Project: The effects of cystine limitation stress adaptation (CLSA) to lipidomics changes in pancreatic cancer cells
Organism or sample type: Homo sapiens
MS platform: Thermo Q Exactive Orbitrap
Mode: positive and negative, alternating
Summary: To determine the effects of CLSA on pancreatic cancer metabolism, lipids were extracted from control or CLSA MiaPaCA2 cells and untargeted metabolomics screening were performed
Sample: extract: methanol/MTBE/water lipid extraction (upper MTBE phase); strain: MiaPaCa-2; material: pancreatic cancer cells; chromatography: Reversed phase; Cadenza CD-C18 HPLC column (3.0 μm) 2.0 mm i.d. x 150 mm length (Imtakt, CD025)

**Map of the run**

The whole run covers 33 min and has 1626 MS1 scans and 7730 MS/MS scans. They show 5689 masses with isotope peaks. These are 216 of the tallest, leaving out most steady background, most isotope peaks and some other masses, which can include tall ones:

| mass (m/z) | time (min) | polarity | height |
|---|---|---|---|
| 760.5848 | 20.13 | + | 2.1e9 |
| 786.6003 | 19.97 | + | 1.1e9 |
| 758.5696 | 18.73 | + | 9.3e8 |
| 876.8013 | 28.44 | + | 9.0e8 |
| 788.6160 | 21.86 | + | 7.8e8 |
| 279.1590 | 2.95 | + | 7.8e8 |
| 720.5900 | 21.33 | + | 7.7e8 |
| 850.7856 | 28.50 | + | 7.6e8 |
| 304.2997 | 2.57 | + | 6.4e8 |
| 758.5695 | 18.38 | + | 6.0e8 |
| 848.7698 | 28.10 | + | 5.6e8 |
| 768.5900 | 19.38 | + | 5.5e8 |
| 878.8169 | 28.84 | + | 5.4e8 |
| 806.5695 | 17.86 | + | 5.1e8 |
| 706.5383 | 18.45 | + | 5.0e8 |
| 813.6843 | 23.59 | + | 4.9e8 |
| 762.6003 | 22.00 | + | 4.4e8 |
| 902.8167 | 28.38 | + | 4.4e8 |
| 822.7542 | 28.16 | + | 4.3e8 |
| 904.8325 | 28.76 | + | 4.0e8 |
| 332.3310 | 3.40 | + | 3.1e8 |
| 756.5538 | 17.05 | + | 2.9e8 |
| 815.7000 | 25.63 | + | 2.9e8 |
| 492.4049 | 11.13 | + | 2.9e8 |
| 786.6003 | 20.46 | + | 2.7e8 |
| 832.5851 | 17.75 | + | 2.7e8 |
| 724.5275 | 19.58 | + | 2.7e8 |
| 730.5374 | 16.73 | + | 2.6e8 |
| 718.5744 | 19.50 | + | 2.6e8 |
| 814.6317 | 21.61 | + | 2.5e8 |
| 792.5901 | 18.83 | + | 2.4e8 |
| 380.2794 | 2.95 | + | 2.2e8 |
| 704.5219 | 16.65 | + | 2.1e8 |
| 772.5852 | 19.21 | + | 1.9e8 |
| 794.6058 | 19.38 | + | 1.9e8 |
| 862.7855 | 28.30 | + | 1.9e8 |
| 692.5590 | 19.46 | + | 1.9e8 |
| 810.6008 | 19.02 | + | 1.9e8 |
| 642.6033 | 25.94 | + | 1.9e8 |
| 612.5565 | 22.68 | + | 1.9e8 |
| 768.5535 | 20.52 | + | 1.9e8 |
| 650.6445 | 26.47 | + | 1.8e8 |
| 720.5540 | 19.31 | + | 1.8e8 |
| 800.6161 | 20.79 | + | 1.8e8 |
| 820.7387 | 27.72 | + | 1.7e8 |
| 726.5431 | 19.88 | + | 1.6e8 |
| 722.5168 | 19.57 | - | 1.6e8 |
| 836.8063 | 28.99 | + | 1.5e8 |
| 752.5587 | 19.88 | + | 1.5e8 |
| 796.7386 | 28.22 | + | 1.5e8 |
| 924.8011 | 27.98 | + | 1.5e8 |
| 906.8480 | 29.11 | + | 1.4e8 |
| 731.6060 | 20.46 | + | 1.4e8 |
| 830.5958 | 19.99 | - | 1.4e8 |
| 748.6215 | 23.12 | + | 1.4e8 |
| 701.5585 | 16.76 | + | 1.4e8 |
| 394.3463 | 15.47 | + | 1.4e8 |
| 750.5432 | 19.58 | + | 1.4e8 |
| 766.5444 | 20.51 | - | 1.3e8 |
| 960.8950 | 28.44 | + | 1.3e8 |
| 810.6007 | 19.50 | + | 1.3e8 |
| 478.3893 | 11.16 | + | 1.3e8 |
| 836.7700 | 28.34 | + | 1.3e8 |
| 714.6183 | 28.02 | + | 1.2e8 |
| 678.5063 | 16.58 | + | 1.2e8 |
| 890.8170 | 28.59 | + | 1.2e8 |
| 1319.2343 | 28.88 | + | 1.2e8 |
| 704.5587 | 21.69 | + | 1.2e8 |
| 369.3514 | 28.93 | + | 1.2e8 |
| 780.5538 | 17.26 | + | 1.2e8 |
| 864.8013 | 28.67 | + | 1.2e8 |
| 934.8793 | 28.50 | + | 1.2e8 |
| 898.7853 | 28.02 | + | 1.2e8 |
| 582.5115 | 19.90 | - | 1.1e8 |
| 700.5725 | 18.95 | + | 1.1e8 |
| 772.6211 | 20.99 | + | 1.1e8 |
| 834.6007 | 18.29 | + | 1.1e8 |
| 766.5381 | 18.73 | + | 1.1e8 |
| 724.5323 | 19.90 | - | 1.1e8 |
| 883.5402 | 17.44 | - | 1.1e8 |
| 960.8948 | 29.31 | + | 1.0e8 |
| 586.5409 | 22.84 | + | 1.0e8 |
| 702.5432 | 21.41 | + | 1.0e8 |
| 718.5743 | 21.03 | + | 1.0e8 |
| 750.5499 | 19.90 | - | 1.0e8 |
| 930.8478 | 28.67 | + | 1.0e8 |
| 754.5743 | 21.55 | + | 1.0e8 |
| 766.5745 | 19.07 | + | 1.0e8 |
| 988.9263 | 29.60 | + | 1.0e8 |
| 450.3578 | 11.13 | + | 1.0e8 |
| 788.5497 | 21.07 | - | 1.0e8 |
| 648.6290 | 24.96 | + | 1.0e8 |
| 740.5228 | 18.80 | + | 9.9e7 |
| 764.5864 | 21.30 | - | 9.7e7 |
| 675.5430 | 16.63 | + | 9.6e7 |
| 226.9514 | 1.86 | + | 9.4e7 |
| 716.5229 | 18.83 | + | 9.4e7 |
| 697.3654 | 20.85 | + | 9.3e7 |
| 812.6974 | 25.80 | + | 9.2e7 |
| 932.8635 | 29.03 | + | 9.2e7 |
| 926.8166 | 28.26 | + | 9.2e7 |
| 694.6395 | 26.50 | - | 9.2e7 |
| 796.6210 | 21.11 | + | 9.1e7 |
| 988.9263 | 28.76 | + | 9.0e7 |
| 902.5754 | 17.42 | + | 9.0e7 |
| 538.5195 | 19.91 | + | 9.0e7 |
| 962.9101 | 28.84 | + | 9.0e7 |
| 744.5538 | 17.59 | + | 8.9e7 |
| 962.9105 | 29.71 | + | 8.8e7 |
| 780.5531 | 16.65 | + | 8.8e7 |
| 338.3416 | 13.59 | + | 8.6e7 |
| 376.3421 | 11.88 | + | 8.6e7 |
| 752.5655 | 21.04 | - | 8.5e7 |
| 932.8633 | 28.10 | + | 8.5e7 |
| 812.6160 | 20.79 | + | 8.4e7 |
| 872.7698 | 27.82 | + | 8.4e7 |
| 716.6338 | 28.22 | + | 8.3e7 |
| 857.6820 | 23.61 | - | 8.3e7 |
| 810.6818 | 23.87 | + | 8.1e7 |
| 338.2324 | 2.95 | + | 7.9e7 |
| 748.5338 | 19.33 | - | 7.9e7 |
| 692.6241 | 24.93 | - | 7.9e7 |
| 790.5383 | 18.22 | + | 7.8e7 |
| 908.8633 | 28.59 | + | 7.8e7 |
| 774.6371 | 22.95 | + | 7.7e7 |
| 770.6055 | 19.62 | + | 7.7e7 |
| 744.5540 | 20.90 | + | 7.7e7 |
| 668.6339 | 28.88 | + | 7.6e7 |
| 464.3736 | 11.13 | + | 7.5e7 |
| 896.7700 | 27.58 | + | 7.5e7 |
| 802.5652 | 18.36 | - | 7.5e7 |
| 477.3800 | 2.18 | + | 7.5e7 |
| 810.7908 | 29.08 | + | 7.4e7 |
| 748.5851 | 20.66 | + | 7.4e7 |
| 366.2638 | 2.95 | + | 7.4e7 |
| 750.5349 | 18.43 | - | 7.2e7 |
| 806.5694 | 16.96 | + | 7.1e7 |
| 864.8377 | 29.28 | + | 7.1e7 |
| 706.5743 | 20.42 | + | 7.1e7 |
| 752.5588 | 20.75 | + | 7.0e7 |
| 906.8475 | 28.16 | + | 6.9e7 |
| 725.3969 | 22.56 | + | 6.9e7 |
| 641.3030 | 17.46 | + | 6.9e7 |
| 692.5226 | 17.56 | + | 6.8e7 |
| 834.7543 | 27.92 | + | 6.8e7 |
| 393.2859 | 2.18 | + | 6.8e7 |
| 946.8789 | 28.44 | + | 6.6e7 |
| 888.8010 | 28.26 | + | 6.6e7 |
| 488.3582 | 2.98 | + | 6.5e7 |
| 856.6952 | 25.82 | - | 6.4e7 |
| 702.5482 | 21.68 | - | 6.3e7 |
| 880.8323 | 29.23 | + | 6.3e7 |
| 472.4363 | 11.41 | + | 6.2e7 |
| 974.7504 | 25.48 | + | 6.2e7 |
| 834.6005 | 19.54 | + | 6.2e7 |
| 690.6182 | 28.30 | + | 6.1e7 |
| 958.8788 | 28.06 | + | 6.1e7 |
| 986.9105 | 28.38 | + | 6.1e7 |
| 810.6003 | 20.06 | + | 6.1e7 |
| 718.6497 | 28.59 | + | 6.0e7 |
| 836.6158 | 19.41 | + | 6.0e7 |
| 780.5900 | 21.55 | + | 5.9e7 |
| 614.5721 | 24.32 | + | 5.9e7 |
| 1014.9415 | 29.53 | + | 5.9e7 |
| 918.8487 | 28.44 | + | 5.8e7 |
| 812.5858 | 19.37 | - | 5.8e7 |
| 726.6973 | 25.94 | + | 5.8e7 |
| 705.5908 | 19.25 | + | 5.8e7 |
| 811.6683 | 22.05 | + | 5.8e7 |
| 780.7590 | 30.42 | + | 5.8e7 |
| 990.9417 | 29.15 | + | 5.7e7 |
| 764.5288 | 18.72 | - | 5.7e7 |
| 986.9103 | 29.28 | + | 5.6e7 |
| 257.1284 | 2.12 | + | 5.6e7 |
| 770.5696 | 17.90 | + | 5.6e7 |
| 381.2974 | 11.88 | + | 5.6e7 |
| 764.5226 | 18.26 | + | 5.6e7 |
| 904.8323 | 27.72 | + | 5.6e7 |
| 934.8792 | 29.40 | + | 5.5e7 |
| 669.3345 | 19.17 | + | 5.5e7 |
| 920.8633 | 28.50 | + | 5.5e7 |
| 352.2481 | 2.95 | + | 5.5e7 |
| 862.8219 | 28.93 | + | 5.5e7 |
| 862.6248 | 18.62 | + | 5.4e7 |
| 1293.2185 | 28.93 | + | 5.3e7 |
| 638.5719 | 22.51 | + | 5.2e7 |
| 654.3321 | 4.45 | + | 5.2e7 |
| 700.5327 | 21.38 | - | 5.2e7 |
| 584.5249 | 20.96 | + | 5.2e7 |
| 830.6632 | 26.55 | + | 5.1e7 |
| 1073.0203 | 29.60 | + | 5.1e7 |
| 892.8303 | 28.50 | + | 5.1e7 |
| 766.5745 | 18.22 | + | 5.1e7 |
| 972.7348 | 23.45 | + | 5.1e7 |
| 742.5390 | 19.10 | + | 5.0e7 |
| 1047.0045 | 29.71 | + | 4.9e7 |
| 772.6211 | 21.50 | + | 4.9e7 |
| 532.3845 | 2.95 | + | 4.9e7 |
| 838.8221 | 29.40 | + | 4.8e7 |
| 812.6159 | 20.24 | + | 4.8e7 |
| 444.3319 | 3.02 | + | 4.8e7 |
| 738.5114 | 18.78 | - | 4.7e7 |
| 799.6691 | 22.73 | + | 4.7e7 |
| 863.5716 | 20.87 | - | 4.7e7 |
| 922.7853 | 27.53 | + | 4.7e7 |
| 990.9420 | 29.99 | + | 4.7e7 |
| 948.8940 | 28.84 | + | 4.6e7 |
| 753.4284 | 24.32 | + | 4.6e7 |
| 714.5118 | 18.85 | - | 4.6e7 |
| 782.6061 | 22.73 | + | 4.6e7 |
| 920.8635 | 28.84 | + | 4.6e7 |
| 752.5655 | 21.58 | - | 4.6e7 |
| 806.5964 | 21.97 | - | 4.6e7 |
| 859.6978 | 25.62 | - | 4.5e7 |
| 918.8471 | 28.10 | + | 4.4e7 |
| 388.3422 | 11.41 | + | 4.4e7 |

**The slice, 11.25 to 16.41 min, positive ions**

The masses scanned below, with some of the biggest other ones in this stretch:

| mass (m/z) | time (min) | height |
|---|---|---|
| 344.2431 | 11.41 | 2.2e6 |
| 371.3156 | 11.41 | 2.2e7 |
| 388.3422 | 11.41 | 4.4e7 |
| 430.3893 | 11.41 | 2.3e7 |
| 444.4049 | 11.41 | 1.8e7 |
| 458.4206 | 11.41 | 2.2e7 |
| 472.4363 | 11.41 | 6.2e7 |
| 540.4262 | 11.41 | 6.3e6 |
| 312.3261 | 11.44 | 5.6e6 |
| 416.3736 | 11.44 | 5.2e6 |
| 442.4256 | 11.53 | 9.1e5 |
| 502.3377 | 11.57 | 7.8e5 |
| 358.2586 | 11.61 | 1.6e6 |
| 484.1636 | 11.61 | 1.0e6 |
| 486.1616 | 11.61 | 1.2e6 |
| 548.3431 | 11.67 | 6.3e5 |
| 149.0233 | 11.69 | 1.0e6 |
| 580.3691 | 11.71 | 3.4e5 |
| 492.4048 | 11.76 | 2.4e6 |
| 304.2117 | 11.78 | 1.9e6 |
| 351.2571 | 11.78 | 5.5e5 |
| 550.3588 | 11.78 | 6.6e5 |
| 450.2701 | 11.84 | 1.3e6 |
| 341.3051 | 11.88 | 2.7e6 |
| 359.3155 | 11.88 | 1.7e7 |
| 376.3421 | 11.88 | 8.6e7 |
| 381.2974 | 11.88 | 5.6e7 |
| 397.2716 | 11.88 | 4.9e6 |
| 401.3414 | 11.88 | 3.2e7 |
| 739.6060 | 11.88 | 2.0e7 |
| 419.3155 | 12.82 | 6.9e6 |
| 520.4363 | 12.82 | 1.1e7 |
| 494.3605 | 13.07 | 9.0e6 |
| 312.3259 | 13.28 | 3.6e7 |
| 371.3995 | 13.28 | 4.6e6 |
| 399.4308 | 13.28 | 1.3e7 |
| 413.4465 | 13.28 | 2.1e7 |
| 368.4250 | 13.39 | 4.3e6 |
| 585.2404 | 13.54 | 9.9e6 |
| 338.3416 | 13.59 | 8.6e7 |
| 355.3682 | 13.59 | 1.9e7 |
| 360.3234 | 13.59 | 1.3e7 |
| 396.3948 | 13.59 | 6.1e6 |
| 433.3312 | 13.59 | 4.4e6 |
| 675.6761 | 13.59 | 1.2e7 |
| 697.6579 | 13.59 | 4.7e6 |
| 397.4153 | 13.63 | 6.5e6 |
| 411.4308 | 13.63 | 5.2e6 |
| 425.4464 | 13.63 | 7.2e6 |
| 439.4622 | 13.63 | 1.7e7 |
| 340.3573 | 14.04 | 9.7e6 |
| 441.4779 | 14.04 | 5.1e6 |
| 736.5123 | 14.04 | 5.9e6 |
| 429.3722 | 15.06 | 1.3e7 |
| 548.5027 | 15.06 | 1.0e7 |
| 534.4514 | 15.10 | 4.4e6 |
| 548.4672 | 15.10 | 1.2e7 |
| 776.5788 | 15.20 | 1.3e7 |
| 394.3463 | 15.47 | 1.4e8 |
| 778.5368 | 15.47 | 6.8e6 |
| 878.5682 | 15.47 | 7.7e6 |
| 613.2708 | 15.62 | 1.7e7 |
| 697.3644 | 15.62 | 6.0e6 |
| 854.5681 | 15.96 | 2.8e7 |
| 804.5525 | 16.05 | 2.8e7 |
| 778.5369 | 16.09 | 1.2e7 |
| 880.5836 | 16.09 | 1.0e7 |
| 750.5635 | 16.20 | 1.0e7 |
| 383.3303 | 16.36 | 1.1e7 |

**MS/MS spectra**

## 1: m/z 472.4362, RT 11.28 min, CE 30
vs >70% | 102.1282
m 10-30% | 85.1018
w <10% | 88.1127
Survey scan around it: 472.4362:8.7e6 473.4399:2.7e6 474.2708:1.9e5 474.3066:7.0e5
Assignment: Composition C28H58NO4+; not identified further. Estimated probability 0.91.
Peaks:
  85.1018 = C6H13+

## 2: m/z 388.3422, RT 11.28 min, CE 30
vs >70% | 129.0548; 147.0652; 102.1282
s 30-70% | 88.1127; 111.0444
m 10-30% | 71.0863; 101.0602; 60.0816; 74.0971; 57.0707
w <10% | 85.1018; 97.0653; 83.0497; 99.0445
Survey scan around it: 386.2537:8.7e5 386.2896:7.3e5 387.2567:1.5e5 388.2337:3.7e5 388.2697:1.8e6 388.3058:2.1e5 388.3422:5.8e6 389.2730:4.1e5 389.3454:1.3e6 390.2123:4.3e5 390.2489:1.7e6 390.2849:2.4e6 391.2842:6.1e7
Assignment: Composition C22H46NO4+; not identified further. Estimated probability 1.00. Likely class: Fatty Acyls.
Peaks:
  147.0652 = C6H11O4+
  129.0548 = C6H9O3+
  111.0444 = C6H7O2+
  101.0602 = C5H9O2+
  85.1018 = C6H13+
  71.0863 = C5H11+
  57.0707 = C4H9+

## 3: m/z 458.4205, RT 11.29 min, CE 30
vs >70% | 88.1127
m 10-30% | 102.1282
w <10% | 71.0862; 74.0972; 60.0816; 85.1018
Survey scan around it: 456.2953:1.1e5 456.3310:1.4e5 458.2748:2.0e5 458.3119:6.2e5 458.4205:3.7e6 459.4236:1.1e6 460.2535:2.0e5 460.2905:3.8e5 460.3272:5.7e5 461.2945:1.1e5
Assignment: Best ion formula, uncertain: C27H56NO4+. Estimated probability 0.71.
Peaks:
  71.0862 = C5H11+

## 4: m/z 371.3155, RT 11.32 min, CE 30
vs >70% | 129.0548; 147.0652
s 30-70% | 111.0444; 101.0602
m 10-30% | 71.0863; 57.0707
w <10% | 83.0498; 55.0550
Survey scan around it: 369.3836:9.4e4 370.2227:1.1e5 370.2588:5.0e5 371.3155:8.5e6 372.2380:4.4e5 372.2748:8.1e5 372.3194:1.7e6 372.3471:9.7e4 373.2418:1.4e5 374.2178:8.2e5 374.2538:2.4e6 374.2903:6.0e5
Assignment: C22H42O4, seen as [M+H]+. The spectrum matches Di(2-ethylhexyl) adipate, CCCCC(CC)COC(=O)CCCCC(=O)OCC(CC)CCCC (MSI level 2).
Peaks:
  147.0652 = C6H11O4+
  129.0548 = C6H9O3+
  111.0444 = C6H7O2+
  101.0602 = C5H9O2+
  83.0498 = C5H7O+
  71.0863 = C5H11+
  57.0707 = C4H9+ from *CCCC
  55.0550 = C4H7+

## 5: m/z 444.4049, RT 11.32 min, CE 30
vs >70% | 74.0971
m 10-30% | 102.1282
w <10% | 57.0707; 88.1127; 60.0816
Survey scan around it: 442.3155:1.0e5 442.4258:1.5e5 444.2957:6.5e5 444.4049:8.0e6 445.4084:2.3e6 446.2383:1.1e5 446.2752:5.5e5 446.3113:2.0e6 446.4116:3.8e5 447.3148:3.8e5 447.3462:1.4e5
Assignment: Best ion formula, uncertain: C26H54NO4+. Estimated probability 0.73.

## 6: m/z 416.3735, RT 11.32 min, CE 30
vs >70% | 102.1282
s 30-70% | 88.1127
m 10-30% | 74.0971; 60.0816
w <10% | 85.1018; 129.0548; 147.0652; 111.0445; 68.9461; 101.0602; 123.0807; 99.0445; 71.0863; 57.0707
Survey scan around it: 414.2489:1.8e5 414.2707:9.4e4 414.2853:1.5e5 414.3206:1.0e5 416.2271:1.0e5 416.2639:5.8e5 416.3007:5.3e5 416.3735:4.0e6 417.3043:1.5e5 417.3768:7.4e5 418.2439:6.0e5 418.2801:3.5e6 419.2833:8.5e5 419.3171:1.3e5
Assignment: Best ion formula, uncertain: C24H50NO4+. Estimated probability 0.70.
Peaks:
  147.0652 = C6H11O4+
  129.0548 = C6H9O3+
  85.1018 = C6H13+

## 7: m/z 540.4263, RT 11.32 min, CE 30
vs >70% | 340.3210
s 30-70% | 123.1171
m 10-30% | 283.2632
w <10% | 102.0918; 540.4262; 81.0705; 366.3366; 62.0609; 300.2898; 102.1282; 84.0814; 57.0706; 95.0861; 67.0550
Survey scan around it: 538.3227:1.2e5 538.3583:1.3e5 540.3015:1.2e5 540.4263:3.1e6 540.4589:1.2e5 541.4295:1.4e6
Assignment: Best ion formula, uncertain: C29H59NNaO6+. This ion alone may not settle the call. Estimated probability 0.80.
Peaks:
  540.4262 = precursor
  366.3366 = C23H44NO2+
  340.3210 = C21H42NO2+
  283.2632 = C18H35O2+
  123.1171 = C9H15+
  102.0918 = C5H12NO+
  81.0705 = C6H9+

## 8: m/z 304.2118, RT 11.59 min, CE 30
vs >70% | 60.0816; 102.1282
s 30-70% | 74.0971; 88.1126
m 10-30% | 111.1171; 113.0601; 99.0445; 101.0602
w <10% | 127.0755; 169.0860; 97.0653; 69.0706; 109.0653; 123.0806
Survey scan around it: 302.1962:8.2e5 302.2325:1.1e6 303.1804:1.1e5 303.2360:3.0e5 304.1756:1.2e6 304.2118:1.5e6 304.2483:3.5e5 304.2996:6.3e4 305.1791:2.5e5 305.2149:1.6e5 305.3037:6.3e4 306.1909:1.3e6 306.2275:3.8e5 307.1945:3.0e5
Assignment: Best ion formula, uncertain: C15H30NO5+. This spectrum alone may not be enough to confirm it. Estimated probability 0.82. The spectrum may be mixed.
Peaks:
  127.0755 = C7H11O2+
  123.0806 = C8H11O+
  113.0601 = C6H9O2+
  111.1171 = C8H15+
  109.0653 = C7H9O+
  101.0602 = C5H9O2+
  99.0445 = C5H7O2+
  97.0653 = C6H9O+
  69.0706 = C5H9+

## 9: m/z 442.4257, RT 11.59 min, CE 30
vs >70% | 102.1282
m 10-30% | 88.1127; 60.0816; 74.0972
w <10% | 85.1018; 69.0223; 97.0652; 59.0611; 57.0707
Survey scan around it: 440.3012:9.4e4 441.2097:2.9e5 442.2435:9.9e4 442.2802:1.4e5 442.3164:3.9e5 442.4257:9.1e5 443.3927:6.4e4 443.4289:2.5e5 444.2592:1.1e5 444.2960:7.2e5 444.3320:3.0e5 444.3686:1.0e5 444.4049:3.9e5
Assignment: Composition C27H56NO3+; not identified further. Estimated probability 0.96.
Peaks:
  85.1018 = C6H13+

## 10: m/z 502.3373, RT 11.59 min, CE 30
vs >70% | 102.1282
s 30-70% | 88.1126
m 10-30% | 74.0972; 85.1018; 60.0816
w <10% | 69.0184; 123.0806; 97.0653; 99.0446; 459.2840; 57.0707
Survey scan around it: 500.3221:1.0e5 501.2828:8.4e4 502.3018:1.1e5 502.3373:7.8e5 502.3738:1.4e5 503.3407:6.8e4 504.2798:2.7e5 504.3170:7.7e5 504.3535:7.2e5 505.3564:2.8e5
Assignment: Candidate ion formulas, none certain: C26H48NO8+ 0.85. Assuming C26H48NO8+: assigned product ions: 102.1282 C6H16N+, 88.1126 C5H14N+, 85.1018 C6H13+, 74.0972 C4H12N+, 60.0816 C3H10N+.

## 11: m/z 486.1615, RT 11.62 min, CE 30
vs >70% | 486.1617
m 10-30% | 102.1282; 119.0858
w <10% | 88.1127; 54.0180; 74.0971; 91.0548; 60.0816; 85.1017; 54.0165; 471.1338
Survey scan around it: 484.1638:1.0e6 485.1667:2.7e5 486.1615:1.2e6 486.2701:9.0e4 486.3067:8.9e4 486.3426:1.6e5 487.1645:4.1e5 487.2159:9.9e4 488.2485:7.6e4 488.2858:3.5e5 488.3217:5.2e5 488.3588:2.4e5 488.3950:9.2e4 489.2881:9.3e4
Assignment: Candidate ion formulas, none certain: C21H28NO12+ 0.84. Assuming C21H28NO12+: fragments: 119.0858 C9H11+, 91.0548 C7H7+, 85.1017 C6H13+.

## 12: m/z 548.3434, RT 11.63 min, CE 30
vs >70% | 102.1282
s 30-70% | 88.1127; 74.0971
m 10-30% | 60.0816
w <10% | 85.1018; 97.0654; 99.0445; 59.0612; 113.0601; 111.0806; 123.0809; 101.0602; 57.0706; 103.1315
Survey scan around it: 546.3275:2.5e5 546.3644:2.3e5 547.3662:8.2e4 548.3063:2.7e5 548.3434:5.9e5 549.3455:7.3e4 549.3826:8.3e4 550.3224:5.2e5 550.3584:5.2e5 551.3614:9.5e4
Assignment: Candidate ion formulas, none certain: C27H50NO10+ 0.83. Assuming C27H50NO10+: assigned product ions: 99.0445 C5H7O2+, 97.0654 C6H9O+, 85.1018 C6H13+.

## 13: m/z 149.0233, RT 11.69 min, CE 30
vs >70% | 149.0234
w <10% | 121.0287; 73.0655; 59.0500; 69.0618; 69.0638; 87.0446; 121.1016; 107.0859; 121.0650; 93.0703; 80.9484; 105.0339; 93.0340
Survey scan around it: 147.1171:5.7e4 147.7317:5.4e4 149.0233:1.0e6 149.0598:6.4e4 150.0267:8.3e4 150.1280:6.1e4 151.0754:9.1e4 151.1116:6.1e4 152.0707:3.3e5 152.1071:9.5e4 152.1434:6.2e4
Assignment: Composition C8H5O3+; not identified further.

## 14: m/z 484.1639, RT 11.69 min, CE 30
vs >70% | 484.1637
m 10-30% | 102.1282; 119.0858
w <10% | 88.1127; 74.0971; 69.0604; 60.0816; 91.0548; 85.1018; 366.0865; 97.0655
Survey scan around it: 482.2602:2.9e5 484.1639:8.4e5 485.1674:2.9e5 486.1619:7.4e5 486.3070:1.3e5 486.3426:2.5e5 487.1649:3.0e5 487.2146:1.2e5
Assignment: Fragments with one fitting formula: 119.0858 C9H11+, 102.1282 C6H16N+, 91.0548 C7H7+, 88.1127 C5H14N+, 85.1018 C6H13+, 74.0971 C4H12N+. Candidate ion formulas, none certain: C18H30NO14+ 0.35; C22H30NO9S+ 0.12.

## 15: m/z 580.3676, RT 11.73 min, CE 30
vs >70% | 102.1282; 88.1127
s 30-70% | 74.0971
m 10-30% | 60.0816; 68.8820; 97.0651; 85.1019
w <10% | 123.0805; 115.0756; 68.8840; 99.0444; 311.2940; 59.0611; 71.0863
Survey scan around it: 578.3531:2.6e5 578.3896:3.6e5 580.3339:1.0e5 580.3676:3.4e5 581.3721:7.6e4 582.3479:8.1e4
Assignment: Fragments with one fitting formula: 123.0805 C8H11O+, 115.0756 C6H11O2+, 102.1282 C6H16N+, 97.0651 C6H9O+, 88.1127 C5H14N+, 85.1019 C6H13+, 74.0971 C4H12N+. Candidate ion formulas, none certain: C28H54NO11+ 0.40.

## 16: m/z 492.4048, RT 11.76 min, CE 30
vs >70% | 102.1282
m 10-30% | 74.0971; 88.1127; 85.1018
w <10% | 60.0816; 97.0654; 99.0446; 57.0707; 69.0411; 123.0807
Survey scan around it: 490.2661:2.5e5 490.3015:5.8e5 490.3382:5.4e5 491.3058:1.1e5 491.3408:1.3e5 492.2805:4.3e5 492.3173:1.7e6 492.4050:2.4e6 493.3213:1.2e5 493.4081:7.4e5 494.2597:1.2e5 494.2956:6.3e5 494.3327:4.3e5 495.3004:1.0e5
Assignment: Best ion formula, uncertain: C30H54NO4+. Estimated probability 0.81.
Peaks:
  85.1018 = C6H13+

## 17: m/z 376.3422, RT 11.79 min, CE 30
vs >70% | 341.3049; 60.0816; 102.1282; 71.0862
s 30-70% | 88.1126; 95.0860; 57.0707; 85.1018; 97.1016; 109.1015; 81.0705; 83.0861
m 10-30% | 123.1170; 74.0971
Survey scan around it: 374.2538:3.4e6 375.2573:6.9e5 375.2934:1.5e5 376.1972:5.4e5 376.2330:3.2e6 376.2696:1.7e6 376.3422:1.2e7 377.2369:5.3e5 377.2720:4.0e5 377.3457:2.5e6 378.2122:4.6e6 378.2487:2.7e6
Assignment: Composition C21H46NO4+; not identified further. Estimated probability 1.00.
Peaks:
  341.3049 = C21H41O3+ (loss of H2O + NH3)
  123.1170 = C9H15+
  109.1015 = C8H13+
  97.1016 = C7H13+
  95.0860 = C7H11+
  85.1018 = C6H13+
  83.0861 = C6H11+
  81.0705 = C6H9+
  71.0862 = C5H11+
  57.0707 = C4H9+

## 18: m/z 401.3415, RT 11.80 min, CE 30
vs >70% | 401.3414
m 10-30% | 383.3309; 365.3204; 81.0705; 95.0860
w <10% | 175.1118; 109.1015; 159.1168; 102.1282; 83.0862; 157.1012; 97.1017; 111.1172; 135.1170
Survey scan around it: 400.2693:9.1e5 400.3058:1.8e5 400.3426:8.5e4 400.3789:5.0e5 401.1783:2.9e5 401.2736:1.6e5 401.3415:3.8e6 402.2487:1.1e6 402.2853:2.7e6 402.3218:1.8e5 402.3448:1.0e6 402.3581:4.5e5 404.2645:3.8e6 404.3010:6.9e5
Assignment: Composition C27H45O2+; not identified further. Estimated probability 1.00. Likely class: Steroids and steroid derivatives.
Peaks:
  401.3414 = precursor
  383.3309 = C27H43O+ (loss of H2O)
  365.3204 = C27H41+ (loss of 2 H2O)
  175.1118 = C12H15O+
  159.1168 = C12H15+
  157.1012 = C12H13+
  135.1170 = C10H15+
  111.1172 = C8H15+
  109.1015 = C8H13+
  97.1017 = C7H13+
  95.0860 = C7H11+
  83.0862 = C6H11+
  81.0705 = C6H9+

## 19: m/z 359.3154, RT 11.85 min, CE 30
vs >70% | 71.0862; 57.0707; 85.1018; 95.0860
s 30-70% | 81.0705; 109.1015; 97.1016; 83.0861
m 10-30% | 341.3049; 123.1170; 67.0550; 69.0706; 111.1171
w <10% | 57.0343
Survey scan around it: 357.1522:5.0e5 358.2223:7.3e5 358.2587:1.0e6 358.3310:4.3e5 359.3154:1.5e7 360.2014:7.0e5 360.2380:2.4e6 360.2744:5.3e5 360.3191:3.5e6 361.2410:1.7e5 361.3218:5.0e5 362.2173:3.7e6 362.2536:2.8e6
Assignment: Appears at about the same time as scan 17, and the two masses fit one molecule, C21H42O4, as [M+NH4]+ there and [M+H]+ here. [M+H]+ of MG 18:0, C21H42O4; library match, given at the level the spectrum supports.
Peaks:
  341.3049 = C21H41O3+ (loss of H2O)
  123.1170 = C9H15+
  111.1171 = C8H15+
  109.1015 = C8H13+
  97.1016 = C7H13+
  95.0860 = C7H11+
  85.1018 = C6H13+
  83.0861 = C6H11+
  81.0705 = C6H9+
  71.0862 = C5H11+
  69.0706 = C5H9+
  67.0550 = C5H7+
  57.0707 = C4H9+
  57.0343 = C3H5O+

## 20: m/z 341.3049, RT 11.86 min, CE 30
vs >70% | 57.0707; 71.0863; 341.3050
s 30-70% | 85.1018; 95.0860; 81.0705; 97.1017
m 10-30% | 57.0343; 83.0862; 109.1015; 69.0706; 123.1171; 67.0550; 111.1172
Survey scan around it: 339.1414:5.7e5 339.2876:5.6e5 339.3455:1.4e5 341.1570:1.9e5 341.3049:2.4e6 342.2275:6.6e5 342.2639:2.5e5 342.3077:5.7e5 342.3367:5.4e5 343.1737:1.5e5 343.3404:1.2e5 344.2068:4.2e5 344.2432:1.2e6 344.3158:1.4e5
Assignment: Appears at about the same time as scan 19, and together they fit one molecule, C21H42O4, as [M+H]+ there and [M+H-H2O]+ here. Lipid MG 18:0 (C21H42O4, [M+H-H2O]+); chains and positions are not fixed. Estimated probability 0.92.
Peaks:
  341.3050 = precursor
  123.1171 = C9H15+
  111.1172 = C8H15+
  109.1015 = C8H13+
  97.1017 = C7H13+
  95.0860 = C7H11+
  85.1018 = C6H13+
  83.0862 = C6H11+
  81.0705 = C6H9+
  71.0863 = C5H11+
  69.0706 = C5H9+
  67.0550 = C5H7+
  57.0707 = C4H9+
  57.0343 = C3H5O+

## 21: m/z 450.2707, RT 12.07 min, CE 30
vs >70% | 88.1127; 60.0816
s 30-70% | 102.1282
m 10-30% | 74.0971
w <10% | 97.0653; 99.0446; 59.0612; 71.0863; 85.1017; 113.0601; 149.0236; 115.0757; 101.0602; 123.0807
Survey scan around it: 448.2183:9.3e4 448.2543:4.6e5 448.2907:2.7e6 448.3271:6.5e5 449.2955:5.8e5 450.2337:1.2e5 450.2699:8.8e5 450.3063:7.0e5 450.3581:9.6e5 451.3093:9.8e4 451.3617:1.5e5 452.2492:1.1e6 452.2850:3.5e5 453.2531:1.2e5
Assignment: Fragments with one fitting formula: 102.1282 C6H16N+, 99.0446 C5H7O2+, 97.0653 C6H9O+, 88.1127 C5H14N+, 74.0971 C4H12N+. The spectrum may be mixed.

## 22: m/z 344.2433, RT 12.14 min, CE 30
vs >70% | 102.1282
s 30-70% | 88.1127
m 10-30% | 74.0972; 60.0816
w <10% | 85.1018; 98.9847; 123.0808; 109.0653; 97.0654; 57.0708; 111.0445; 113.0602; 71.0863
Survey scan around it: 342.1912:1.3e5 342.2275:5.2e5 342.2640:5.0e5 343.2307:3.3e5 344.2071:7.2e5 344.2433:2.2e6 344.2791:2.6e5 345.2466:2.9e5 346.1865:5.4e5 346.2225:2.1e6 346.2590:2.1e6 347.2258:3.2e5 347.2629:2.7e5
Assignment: Best ion formula, uncertain: C18H34NO5+. Estimated probability 0.81.
Peaks:
  102.1282 = C6H16N+
  88.1127 = C5H14N+
  85.1018 = C6H13+
  74.0972 = C4H12N+
  60.0816 = C3H10N+

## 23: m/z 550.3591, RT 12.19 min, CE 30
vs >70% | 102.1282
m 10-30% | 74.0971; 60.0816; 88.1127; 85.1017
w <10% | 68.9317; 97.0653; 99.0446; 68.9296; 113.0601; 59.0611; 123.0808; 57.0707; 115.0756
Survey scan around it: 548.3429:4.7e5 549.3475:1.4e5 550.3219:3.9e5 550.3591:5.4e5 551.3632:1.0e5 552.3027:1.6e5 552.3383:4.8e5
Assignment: Candidate ion formulas, none certain: C27H52NO10+ 0.77. Assuming C27H52NO10+: fragment formulas: 99.0446 C5H7O2+, 97.0653 C6H9O+, 85.1017 C6H13+.

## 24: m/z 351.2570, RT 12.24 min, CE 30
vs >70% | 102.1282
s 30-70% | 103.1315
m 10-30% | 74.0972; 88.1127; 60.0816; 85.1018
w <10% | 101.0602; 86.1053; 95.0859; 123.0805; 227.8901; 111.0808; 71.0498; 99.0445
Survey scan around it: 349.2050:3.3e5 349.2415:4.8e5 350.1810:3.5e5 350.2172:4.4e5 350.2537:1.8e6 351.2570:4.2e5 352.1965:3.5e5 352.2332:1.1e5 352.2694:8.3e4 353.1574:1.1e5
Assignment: Best ion formula, uncertain: C17H36NO6+. The selected precursor is its M+1 isotope peak. Estimated probability 0.72.

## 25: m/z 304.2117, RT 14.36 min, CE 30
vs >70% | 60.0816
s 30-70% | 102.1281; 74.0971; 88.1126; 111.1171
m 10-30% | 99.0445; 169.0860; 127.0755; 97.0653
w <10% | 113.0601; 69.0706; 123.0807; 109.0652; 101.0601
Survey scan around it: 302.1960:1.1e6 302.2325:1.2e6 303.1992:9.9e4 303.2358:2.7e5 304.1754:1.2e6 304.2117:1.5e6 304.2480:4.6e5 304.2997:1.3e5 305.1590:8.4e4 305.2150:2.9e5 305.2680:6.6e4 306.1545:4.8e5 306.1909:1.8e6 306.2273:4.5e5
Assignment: Best ion formula, uncertain: C15H30NO5+. This spectrum alone may not be enough to confirm it. Estimated probability 0.76. The spectrum may be mixed.
Peaks:
  127.0755 = C7H11O2+
  123.0807 = C8H11O+
  113.0601 = C6H9O2+
  111.1171 = C8H15+
  109.0652 = C7H9O+
  101.0601 = C5H9O2+
  99.0445 = C5H7O2+
  97.0653 = C6H9O+
  69.0706 = C5H9+

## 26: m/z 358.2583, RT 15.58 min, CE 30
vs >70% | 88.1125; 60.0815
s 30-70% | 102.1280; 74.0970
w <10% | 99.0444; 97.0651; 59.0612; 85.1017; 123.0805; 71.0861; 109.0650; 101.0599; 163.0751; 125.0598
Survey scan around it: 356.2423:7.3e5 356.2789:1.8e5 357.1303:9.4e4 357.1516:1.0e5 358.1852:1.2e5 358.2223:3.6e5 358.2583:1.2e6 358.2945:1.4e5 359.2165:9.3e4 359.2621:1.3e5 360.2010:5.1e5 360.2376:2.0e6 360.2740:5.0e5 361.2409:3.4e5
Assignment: Best ion formula, uncertain: C19H36NO5+. Estimated probability 0.79.
Peaks:
  123.0805 = C8H11O+
  102.1280 = C6H16N+
  99.0444 = C5H7O2+
  97.0651 = C6H9O+
  88.1125 = C5H14N+
  85.1017 = C6H13+
  74.0970 = C4H12N+
  60.0815 = C3H10N+

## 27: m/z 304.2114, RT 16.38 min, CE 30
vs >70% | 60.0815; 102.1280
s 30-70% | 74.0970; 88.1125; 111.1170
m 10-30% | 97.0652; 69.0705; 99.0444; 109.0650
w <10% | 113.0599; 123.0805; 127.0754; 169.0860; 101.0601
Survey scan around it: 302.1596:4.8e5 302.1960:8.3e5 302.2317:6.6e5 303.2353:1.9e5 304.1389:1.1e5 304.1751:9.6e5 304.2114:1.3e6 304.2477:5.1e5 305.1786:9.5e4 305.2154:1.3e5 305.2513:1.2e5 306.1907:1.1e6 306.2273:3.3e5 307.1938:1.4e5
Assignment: Candidate ion formulas, none certain: C15H30NO5+ 0.86. Assuming C15H30NO5+: assigned product ions: 127.0754 C7H11O2+, 123.0805 C8H11O+, 113.0599 C6H9O2+, 111.1170 C8H15+, 109.0650 C7H9O+, 102.1280 C6H16N+, 101.0601 C5H9O2+, 99.0444 C5H7O2+, 97.0652 C6H9O+, 88.1125 C5H14N+, 74.0970 C4H12N+, 69.0705 C5H9+, 60.0815 C3H10N+. The spectrum may be mixed.

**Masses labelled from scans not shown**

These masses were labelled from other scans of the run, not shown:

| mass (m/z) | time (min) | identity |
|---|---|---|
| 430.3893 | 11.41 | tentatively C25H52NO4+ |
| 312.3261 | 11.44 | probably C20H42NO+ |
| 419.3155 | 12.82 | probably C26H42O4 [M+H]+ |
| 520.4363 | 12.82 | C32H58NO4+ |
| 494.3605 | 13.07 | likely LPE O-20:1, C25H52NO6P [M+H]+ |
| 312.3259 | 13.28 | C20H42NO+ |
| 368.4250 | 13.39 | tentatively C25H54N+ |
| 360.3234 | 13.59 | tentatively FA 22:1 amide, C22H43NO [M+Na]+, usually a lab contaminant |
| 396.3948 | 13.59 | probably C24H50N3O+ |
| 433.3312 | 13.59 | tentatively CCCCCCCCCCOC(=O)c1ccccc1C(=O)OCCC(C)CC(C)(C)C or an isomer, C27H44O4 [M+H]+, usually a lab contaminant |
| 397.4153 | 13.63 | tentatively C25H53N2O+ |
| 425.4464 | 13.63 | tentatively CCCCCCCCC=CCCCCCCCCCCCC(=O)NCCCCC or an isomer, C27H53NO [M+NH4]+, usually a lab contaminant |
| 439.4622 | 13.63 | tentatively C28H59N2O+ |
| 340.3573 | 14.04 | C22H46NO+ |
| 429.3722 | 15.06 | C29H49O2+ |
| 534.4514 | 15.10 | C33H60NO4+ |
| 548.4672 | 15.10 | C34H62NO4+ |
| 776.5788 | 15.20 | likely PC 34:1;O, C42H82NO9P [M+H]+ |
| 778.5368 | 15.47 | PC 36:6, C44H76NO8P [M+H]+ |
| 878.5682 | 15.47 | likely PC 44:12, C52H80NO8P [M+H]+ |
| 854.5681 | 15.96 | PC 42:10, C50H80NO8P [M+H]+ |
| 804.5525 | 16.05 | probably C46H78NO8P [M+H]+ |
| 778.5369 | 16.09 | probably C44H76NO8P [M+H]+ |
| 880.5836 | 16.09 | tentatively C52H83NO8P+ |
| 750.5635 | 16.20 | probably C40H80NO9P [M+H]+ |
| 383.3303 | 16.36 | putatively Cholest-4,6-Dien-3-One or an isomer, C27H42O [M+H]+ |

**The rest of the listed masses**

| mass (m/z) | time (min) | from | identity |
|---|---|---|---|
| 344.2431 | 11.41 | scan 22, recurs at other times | tentatively C18H34NO5+ (perhaps background, or a peak's tail) |
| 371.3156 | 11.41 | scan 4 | putatively Di(2-ethylhexyl) adipate, C22H42O4 [M+H]+, usually a lab contaminant |
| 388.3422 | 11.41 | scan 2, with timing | probably [M+NH4]+ of the molecule that gives 371.3156 (putatively Di(2-ethylhexyl) adipate), usually a lab contaminant |
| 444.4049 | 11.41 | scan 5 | tentatively C26H54NO4+ |
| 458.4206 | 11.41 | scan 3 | tentatively C27H56NO4+ |
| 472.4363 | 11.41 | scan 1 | C28H58NO4+ |
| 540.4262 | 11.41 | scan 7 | tentatively C29H59NNaO6+ |
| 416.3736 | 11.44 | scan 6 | tentatively C24H50NO4+ |
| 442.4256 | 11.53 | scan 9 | C27H56NO3+ |
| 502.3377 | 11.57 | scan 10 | unlabelled |
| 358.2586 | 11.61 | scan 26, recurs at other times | tentatively C19H36NO5+ (perhaps background, or a peak's tail) |
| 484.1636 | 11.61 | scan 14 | unlabelled |
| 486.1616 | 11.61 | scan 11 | unlabelled |
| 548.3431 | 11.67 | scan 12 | unlabelled |
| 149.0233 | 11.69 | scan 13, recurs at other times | probably C8H5O3+ (perhaps background, or a peak's tail) |
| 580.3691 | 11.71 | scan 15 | unlabelled |
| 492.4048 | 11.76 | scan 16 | tentatively C30H54NO4+ |
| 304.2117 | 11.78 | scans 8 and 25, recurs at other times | tentatively C15H30NO5+ (the spectrum may be mixed) (perhaps background, or a peak's tail) |
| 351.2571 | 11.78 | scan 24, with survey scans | probably an isotope peak of 350.2537 |
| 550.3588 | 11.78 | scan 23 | unlabelled |
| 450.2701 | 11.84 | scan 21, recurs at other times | unlabelled (perhaps background, or a peak's tail) |
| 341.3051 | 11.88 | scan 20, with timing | probably [M+H-H2O]+ of the molecule that gives 359.3155 (putatively MG 18:0) |
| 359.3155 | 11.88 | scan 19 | putatively MG 18:0, C21H42O4 [M+H]+ |
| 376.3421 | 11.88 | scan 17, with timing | probably [M+NH4]+ of the molecule that gives 359.3155 (putatively MG 18:0) |
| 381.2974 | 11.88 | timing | probably [M+Na]+ of the molecule that gives 359.3155 (putatively MG 18:0) |
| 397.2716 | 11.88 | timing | probably [M+K]+ of the molecule that gives 359.3155 (putatively MG 18:0) |
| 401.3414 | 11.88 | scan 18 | C27H45O2+ |
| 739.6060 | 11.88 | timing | probably [2M+Na]+ of the molecule that gives 359.3155 (putatively MG 18:0) |
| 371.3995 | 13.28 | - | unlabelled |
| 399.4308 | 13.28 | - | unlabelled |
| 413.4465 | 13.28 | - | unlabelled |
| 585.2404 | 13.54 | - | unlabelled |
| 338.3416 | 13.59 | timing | probably [M+H]+ of the molecule that gives 360.3234 (tentatively FA 22:1 amide), usually a lab contaminant |
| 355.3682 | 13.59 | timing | probably [M+NH4]+ of the molecule that gives 360.3234 (tentatively FA 22:1 amide), usually a lab contaminant |
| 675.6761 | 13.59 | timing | probably [2M+H]+ of the molecule that gives 360.3234 (tentatively FA 22:1 amide), usually a lab contaminant |
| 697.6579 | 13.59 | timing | probably [2M+Na]+ of the molecule that gives 360.3234 (tentatively FA 22:1 amide), usually a lab contaminant |
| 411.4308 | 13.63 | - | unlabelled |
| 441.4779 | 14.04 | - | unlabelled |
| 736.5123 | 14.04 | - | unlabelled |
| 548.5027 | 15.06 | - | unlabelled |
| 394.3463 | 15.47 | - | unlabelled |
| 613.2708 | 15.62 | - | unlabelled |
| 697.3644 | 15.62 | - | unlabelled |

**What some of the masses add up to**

- At 11.41 min, 2 masses probably come from one molecule, putatively Di(2-ethylhexyl) adipate (C22H42O4), usually a lab contaminant: 371.3156 [M+H]+ and 388.3422 [M+NH4]+.
- At 11.88 min, 6 masses probably come from one molecule, putatively MG 18:0 (C21H42O4): 359.3155 [M+H]+, 381.2974 [M+Na]+, 376.3421 [M+NH4]+, 397.2716 [M+K]+, 341.3051 [M+H-H2O]+ and 739.6060 [2M+Na]+.
- At 13.59 min, 5 masses probably come from one molecule, tentatively FA 22:1 amide (C22H43NO), usually a lab contaminant: 360.3234 [M+Na]+, 338.3416 [M+H]+, 355.3682 [M+NH4]+, 675.6761 [2M+H]+ and 697.6579 [2M+Na]+.